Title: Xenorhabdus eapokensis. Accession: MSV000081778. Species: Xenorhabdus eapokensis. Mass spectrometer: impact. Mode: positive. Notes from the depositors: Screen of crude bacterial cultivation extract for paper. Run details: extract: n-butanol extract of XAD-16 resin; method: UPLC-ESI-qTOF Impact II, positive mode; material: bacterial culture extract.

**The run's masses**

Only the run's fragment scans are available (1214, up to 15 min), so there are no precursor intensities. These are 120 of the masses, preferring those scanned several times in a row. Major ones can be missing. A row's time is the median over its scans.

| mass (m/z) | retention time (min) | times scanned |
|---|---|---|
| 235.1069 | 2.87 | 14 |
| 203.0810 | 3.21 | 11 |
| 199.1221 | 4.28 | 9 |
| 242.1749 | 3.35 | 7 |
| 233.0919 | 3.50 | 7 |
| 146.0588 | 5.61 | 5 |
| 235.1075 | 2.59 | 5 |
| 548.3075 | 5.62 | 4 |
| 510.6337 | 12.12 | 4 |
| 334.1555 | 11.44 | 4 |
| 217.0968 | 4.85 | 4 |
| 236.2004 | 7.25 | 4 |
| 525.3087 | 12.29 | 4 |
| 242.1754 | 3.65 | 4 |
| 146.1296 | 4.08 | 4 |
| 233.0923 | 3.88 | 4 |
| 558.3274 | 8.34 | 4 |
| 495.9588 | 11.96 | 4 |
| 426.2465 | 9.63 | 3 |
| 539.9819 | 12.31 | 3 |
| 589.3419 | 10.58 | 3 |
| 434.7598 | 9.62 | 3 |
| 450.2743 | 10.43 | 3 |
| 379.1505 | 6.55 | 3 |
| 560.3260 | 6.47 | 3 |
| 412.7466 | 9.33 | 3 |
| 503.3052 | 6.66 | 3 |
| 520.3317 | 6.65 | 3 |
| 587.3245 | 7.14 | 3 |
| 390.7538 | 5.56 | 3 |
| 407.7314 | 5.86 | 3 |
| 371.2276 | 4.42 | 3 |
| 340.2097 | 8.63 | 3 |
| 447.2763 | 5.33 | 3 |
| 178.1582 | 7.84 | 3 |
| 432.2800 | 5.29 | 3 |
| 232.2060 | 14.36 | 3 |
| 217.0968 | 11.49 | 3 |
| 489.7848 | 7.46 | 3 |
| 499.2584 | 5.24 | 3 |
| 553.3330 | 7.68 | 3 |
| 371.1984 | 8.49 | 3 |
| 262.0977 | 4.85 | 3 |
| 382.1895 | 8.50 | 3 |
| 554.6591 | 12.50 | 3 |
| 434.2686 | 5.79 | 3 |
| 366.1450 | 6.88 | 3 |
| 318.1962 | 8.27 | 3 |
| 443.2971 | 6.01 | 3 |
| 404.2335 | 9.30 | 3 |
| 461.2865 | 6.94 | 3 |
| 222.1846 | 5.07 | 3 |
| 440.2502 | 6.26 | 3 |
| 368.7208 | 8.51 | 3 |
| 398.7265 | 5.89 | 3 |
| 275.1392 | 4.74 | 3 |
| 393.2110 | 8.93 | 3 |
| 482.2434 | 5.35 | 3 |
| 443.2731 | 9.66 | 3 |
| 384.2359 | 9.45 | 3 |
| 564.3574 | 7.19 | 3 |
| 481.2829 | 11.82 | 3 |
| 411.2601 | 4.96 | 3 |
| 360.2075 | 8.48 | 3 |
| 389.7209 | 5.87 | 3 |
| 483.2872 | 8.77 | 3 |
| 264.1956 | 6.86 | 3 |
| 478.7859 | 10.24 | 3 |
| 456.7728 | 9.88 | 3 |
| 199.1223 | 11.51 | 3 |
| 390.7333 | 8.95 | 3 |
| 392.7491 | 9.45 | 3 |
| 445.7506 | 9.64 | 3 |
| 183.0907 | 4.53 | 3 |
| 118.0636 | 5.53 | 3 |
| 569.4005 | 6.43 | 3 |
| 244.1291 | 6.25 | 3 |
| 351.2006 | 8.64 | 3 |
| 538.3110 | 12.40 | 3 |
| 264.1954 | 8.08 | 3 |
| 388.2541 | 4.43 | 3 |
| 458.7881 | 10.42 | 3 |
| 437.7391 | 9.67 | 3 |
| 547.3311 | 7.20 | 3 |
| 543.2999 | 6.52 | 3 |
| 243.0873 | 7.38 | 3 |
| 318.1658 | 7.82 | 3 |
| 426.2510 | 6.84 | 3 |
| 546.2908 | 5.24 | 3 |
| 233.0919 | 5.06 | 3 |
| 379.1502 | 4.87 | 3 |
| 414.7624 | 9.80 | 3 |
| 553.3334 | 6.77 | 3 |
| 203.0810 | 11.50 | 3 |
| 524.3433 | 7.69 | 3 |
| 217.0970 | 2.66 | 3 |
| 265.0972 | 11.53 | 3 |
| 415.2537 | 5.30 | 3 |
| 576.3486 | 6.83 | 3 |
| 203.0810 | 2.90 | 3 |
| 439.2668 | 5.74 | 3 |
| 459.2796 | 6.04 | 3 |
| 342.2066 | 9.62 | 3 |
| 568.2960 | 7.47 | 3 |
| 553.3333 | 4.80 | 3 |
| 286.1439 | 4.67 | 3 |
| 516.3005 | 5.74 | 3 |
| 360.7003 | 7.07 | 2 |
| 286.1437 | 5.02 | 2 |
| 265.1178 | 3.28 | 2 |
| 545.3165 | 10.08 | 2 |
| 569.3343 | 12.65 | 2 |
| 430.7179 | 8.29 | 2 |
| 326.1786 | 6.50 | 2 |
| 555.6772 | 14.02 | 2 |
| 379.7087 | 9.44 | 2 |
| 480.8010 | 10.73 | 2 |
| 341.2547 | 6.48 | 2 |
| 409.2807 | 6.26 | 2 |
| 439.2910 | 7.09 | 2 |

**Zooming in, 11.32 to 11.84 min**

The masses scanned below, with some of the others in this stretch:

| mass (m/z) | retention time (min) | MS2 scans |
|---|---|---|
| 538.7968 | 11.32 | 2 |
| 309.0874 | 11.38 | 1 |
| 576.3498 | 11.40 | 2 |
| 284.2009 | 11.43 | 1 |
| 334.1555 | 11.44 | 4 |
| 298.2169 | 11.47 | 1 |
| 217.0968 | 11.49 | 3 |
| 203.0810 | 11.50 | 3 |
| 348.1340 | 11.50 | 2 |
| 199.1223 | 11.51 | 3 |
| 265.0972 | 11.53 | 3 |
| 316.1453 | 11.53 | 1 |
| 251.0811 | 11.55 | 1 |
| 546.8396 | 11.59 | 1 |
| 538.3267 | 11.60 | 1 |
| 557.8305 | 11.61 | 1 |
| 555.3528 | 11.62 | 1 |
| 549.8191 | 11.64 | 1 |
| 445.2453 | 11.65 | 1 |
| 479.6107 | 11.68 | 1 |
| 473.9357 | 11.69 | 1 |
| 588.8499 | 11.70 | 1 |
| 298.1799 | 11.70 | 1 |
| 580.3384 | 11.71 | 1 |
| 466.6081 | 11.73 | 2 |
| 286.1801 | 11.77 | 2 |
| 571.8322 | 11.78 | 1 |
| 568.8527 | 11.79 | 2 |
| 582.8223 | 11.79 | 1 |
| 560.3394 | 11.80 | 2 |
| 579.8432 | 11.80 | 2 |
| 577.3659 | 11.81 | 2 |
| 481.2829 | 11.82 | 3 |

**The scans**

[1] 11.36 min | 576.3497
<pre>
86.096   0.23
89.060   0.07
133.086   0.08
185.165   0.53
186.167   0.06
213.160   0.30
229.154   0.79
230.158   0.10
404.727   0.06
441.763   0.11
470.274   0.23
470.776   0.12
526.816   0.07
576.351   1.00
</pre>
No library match. No formula scored well. Low-mass fragments fit 89.060 C4H9O2+, 86.096 C5H12N+.

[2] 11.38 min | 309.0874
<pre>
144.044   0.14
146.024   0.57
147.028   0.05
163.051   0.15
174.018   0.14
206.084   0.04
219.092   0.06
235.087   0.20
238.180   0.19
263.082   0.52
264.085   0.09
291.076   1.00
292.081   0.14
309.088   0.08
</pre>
Likely formula C17H12N2O4 ([M+H]+, ion C17H13N2O4+). Confidence 0.88.

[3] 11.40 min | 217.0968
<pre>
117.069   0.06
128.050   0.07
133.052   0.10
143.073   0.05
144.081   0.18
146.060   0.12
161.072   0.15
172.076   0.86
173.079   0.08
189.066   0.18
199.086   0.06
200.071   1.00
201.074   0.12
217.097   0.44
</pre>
Ion formula C12H13N2O2+; adduct and structure open. Confidence 1.00.

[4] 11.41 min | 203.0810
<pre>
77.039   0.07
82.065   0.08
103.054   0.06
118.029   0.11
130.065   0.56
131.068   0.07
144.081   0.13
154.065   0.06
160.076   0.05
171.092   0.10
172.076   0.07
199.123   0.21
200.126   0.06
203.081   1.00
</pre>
Likely formula C11H10N2O2 ([M+H]+, ion C11H11N2O2+). Confidence 0.83.

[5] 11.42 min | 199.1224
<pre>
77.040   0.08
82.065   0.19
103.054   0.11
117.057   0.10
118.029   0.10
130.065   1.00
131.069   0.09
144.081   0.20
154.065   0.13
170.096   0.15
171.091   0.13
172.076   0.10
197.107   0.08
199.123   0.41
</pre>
Ion formula C13H15N2+; adduct and structure open. Confidence 1.00.

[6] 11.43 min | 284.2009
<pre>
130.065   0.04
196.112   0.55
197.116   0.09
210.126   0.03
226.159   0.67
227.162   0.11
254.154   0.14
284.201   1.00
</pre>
Best ion formula, uncertain: C19H26NO+. Confidence 0.79.
Possible structures for C19H25NO [M+H]+ (probability): CC1=CC(C)(C)N=C2CC3(C)CC(=O)C(C(C)C)=C3C=C12 0.15 | CC1=CC(C)(C)N=C2CC3(C)CC(=O)C(C(C)C)=CC3=C12 0.06 | 3-(4-ethyl-2-methylquinolin-6-yl)-2-methylhex-2-en-1-ol, CCCC(=C(C)CO)c1ccc2nc(C)cc(CC)c2c1 0.05 | other 0.74

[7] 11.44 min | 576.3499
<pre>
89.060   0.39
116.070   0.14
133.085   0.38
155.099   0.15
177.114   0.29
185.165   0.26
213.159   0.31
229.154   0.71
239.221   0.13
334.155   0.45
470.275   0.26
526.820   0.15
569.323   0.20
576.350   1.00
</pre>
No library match. No formula scored well. Low-mass fragments fit 116.070 C5H10NO2+, 89.060 C4H9O2+.

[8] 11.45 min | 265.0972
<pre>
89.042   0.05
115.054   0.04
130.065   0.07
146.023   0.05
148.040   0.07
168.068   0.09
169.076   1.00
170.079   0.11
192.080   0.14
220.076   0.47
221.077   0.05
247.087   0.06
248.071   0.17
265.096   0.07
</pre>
Likely formula C16H12N2O2 ([M+H]+, ion C16H13N2O2+). Confidence 0.90.

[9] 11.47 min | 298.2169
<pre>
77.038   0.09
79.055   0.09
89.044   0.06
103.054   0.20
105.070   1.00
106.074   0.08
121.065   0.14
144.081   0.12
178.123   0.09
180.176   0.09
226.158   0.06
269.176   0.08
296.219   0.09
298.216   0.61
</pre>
Best ion formula, uncertain: C20H28NO+. Confidence 0.57.

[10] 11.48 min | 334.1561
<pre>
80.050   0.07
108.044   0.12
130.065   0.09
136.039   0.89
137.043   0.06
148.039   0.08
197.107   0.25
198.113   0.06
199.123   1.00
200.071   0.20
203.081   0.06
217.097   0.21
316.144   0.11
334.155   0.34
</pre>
Tentative: Tilivalline (C20H19N3O2, [M+H]+), [nH]1cc(C2Nc3c(O)cccc3C(=O)N3CCCC23)c2ccccc12, or a close isomer.

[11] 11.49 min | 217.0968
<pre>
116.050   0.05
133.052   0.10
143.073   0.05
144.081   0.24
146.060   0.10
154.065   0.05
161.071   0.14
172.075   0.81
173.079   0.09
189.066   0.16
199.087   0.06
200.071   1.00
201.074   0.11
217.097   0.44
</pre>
Ion formula C12H13N2O2+; adduct and structure open. Confidence 1.00.

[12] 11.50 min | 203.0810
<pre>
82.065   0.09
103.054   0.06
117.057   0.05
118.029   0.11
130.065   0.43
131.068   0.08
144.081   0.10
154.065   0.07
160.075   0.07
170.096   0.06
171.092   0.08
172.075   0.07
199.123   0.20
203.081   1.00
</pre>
Likely formula C11H10N2O2 ([M+H]+, ion C11H11N2O2+). Confidence 0.84.
Possible structures for C11H10N2O2 [M+H]+ (probability): O=c1c2cccc(O)c2nc2n1CCC2 0.16 | other 0.84

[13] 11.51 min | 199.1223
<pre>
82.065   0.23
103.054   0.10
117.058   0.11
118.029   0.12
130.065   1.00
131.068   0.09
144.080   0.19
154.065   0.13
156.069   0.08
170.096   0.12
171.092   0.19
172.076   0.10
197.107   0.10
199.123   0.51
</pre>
Ion formula C13H15N2+; adduct and structure open. Confidence 1.00.

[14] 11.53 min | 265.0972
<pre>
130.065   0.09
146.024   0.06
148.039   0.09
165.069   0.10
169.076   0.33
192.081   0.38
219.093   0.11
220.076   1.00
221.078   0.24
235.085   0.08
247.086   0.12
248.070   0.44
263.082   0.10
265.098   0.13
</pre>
Likely formula C16H12N2O2 ([M+H]+, ion C16H13N2O2+). Confidence 0.90.

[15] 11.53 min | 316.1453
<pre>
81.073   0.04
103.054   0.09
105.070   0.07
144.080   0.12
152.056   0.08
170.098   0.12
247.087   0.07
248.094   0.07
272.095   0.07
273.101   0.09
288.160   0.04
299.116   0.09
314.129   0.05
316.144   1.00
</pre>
Best ion formula, uncertain: C20H18N3O+. Another ion of the same compound would help confirm this. Confidence 0.66.

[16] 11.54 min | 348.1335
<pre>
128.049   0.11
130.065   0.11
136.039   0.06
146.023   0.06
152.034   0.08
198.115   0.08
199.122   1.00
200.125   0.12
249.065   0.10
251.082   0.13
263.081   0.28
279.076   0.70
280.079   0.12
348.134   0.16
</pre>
Likely formula C20H17N3O3 ([M+H]+, ion C20H18N3O3+). Confidence 0.75.

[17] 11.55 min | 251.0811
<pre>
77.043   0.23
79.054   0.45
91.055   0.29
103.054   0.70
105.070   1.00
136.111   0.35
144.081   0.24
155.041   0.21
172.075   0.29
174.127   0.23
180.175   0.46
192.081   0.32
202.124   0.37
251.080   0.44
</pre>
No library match. No formula scored well. Low-mass fragments fit 79.054 C6H7+.

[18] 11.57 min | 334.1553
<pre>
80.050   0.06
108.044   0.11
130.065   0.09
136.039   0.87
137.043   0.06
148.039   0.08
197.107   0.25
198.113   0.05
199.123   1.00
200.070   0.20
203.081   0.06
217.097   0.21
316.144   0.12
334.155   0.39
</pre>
C20H19N3O2, [M+H]+: Tilivalline or an isomer (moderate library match). O=C1c2cccc(O)c2NC(c2c[nH]c3ccccc23)C2CCCN12. Compound class: Organoheterocyclic compounds > Benzodiazepines.

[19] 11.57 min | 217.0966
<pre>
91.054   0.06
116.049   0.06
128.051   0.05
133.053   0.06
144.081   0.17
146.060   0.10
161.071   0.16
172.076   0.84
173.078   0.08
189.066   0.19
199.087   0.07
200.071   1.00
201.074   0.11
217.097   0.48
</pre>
Ion formula C12H13N2O2+; adduct and structure open. Confidence 1.00.

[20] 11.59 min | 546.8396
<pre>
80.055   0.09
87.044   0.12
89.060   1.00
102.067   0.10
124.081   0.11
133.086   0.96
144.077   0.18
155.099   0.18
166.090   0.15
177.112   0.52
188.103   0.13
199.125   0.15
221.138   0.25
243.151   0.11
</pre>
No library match. No formula scored well. Low-mass fragments fit 89.060 C4H9O2+, 87.044 C4H7O2+.

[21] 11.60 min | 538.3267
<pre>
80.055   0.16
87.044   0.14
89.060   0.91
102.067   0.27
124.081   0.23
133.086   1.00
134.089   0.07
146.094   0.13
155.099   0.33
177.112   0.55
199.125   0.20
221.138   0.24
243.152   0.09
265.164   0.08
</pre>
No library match. No formula scored well. Low-mass fragments fit 89.060 C4H9O2+, 87.044 C4H7O2+.

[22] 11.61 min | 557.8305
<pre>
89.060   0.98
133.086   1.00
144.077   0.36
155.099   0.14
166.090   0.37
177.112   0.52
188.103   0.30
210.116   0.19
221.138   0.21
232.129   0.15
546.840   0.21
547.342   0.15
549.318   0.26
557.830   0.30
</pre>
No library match. No formula scored well. Low-mass fragments fit 89.060 C4H9O2+.

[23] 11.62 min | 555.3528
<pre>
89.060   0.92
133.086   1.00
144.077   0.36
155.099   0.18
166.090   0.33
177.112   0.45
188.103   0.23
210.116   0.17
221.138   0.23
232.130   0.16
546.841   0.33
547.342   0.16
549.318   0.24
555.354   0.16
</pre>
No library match. No formula scored well. Low-mass fragments fit 89.060 C4H9O2+.

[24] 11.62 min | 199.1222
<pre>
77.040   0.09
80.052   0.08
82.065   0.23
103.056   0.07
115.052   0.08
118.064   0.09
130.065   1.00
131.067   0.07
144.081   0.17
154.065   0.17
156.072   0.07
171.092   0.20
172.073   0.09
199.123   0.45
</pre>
Ion formula C13H15N2+; adduct and structure open. Confidence 1.00.

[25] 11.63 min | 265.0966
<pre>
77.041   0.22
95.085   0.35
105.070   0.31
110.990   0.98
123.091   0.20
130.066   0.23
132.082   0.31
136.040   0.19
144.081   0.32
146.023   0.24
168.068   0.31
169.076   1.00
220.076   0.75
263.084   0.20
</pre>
Ion formula C16H13N2O2+; adduct and structure open. This scan alone may not settle the call.

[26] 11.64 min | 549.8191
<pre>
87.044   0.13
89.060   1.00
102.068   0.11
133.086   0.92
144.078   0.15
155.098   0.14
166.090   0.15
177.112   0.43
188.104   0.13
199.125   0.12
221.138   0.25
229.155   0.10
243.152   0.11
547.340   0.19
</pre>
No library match. No formula scored well. Low-mass fragments fit 89.060 C4H9O2+, 87.044 C4H7O2+.

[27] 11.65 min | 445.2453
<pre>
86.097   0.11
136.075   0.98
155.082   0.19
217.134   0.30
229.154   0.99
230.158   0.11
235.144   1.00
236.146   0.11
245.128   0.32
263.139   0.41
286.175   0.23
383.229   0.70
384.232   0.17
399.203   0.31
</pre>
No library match. No formula scored well. Precursor loses C2H6O to 399.203. Low-mass fragments fit 86.097 C5H12N+.

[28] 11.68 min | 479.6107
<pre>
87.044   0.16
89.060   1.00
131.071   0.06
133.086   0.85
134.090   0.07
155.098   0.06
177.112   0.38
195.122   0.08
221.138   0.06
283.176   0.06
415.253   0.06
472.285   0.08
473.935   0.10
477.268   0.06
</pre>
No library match. No formula scored well. Low-mass fragments fit 89.060 C4H9O2+, 87.044 C4H7O2+.

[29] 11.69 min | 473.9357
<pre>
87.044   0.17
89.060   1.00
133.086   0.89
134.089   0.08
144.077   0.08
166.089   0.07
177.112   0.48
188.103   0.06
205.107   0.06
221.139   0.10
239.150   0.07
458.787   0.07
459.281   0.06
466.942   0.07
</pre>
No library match. No formula scored well. Low-mass fragments fit 89.060 C4H9O2+, 87.044 C4H7O2+.

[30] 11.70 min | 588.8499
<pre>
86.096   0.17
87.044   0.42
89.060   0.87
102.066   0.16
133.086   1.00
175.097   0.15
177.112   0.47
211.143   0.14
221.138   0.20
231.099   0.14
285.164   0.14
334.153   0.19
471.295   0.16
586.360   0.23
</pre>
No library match. No formula scored well. Low-mass fragments fit 89.060 C4H9O2+, 87.044 C4H7O2+, 86.096 C5H12N+.

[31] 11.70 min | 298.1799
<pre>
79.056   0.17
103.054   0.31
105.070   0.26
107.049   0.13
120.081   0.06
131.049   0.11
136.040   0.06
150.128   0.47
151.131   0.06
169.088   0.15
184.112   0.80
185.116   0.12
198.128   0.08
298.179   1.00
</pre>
Likely formula C19H23NO2 ([M+H]+, ion C19H24NO2+). Confidence 0.82.

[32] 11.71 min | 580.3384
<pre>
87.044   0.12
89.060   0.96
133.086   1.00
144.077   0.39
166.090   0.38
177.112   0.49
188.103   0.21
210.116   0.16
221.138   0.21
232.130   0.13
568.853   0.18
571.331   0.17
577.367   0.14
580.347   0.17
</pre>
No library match. No formula scored well. Low-mass fragments fit 89.060 C4H9O2+, 87.044 C4H7O2+.

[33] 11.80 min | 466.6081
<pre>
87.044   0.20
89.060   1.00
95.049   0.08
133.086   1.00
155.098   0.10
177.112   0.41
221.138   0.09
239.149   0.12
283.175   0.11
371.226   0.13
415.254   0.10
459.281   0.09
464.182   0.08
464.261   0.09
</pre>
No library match. No formula scored well. Low-mass fragments fit 89.060 C4H9O2+, 87.044 C4H7O2+.

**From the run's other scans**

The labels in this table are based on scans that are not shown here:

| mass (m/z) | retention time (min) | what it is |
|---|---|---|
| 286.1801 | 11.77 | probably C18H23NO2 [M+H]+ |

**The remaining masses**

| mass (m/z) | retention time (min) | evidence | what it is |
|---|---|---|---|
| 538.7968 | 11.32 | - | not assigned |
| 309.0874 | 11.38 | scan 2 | probably C17H12N2O4 [M+H]+ |
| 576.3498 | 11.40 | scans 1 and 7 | not assigned |
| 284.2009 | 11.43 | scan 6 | tentatively C19H26NO+ |
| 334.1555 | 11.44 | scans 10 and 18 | tentatively Tilivalline or an isomer, C20H19N3O2 [M+H]+ |
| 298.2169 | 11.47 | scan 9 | tentatively C20H28NO+ |
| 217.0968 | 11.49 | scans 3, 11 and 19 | C12H13N2O2+ |
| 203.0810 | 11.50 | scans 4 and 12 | probably C11H10N2O2 [M+H]+ |
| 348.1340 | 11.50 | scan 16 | probably C20H17N3O3 [M+H]+ |
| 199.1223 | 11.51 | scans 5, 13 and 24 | C13H15N2+ |
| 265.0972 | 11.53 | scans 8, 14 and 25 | probably C16H12N2O2 [M+H]+ |
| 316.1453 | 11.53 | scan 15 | tentatively C20H18N3O+ |
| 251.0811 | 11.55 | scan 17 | not assigned |
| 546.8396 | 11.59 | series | likely a PEG-type polymer or detergent, one of a series 44.026 Da apart in neutral mass |
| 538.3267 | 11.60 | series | likely a PEG-type polymer or detergent, one of a series 44.026 Da apart in neutral mass |
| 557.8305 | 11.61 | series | likely a PEG-type polymer or detergent, one of a series 44.026 Da apart in neutral mass |
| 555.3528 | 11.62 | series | likely a PEG-type polymer or detergent, one of a series 44.026 Da apart in neutral mass |
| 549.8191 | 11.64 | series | likely a PEG-type polymer or detergent, one of a series 44.026 Da apart in neutral mass |
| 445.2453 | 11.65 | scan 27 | not assigned |
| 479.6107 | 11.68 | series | likely a PEG-type polymer or detergent, one of a series 44.026 Da apart in neutral mass |
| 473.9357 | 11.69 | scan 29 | not assigned |
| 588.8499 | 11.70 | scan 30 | not assigned |
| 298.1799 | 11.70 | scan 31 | probably C19H23NO2 [M+H]+ |
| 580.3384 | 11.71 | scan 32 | not assigned |
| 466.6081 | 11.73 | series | likely a PEG-type polymer or detergent, one of a series 44.026 Da apart in neutral mass |
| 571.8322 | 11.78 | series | likely a PEG-type polymer or detergent, one of a series 44.026 Da apart in neutral mass |
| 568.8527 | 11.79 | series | likely a PEG-type polymer or detergent, one of a series 44.026 Da apart in neutral mass |
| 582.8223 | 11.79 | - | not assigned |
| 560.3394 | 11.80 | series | likely a PEG-type polymer or detergent, one of a series 44.026 Da apart in neutral mass |
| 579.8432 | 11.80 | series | likely a PEG-type polymer or detergent, one of a series 44.026 Da apart in neutral mass |
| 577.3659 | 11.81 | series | likely a PEG-type polymer or detergent, one of a series 44.026 Da apart in neutral mass |
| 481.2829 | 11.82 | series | likely a PEG-type polymer or detergent, one of a series 44.026 Da apart in neutral mass |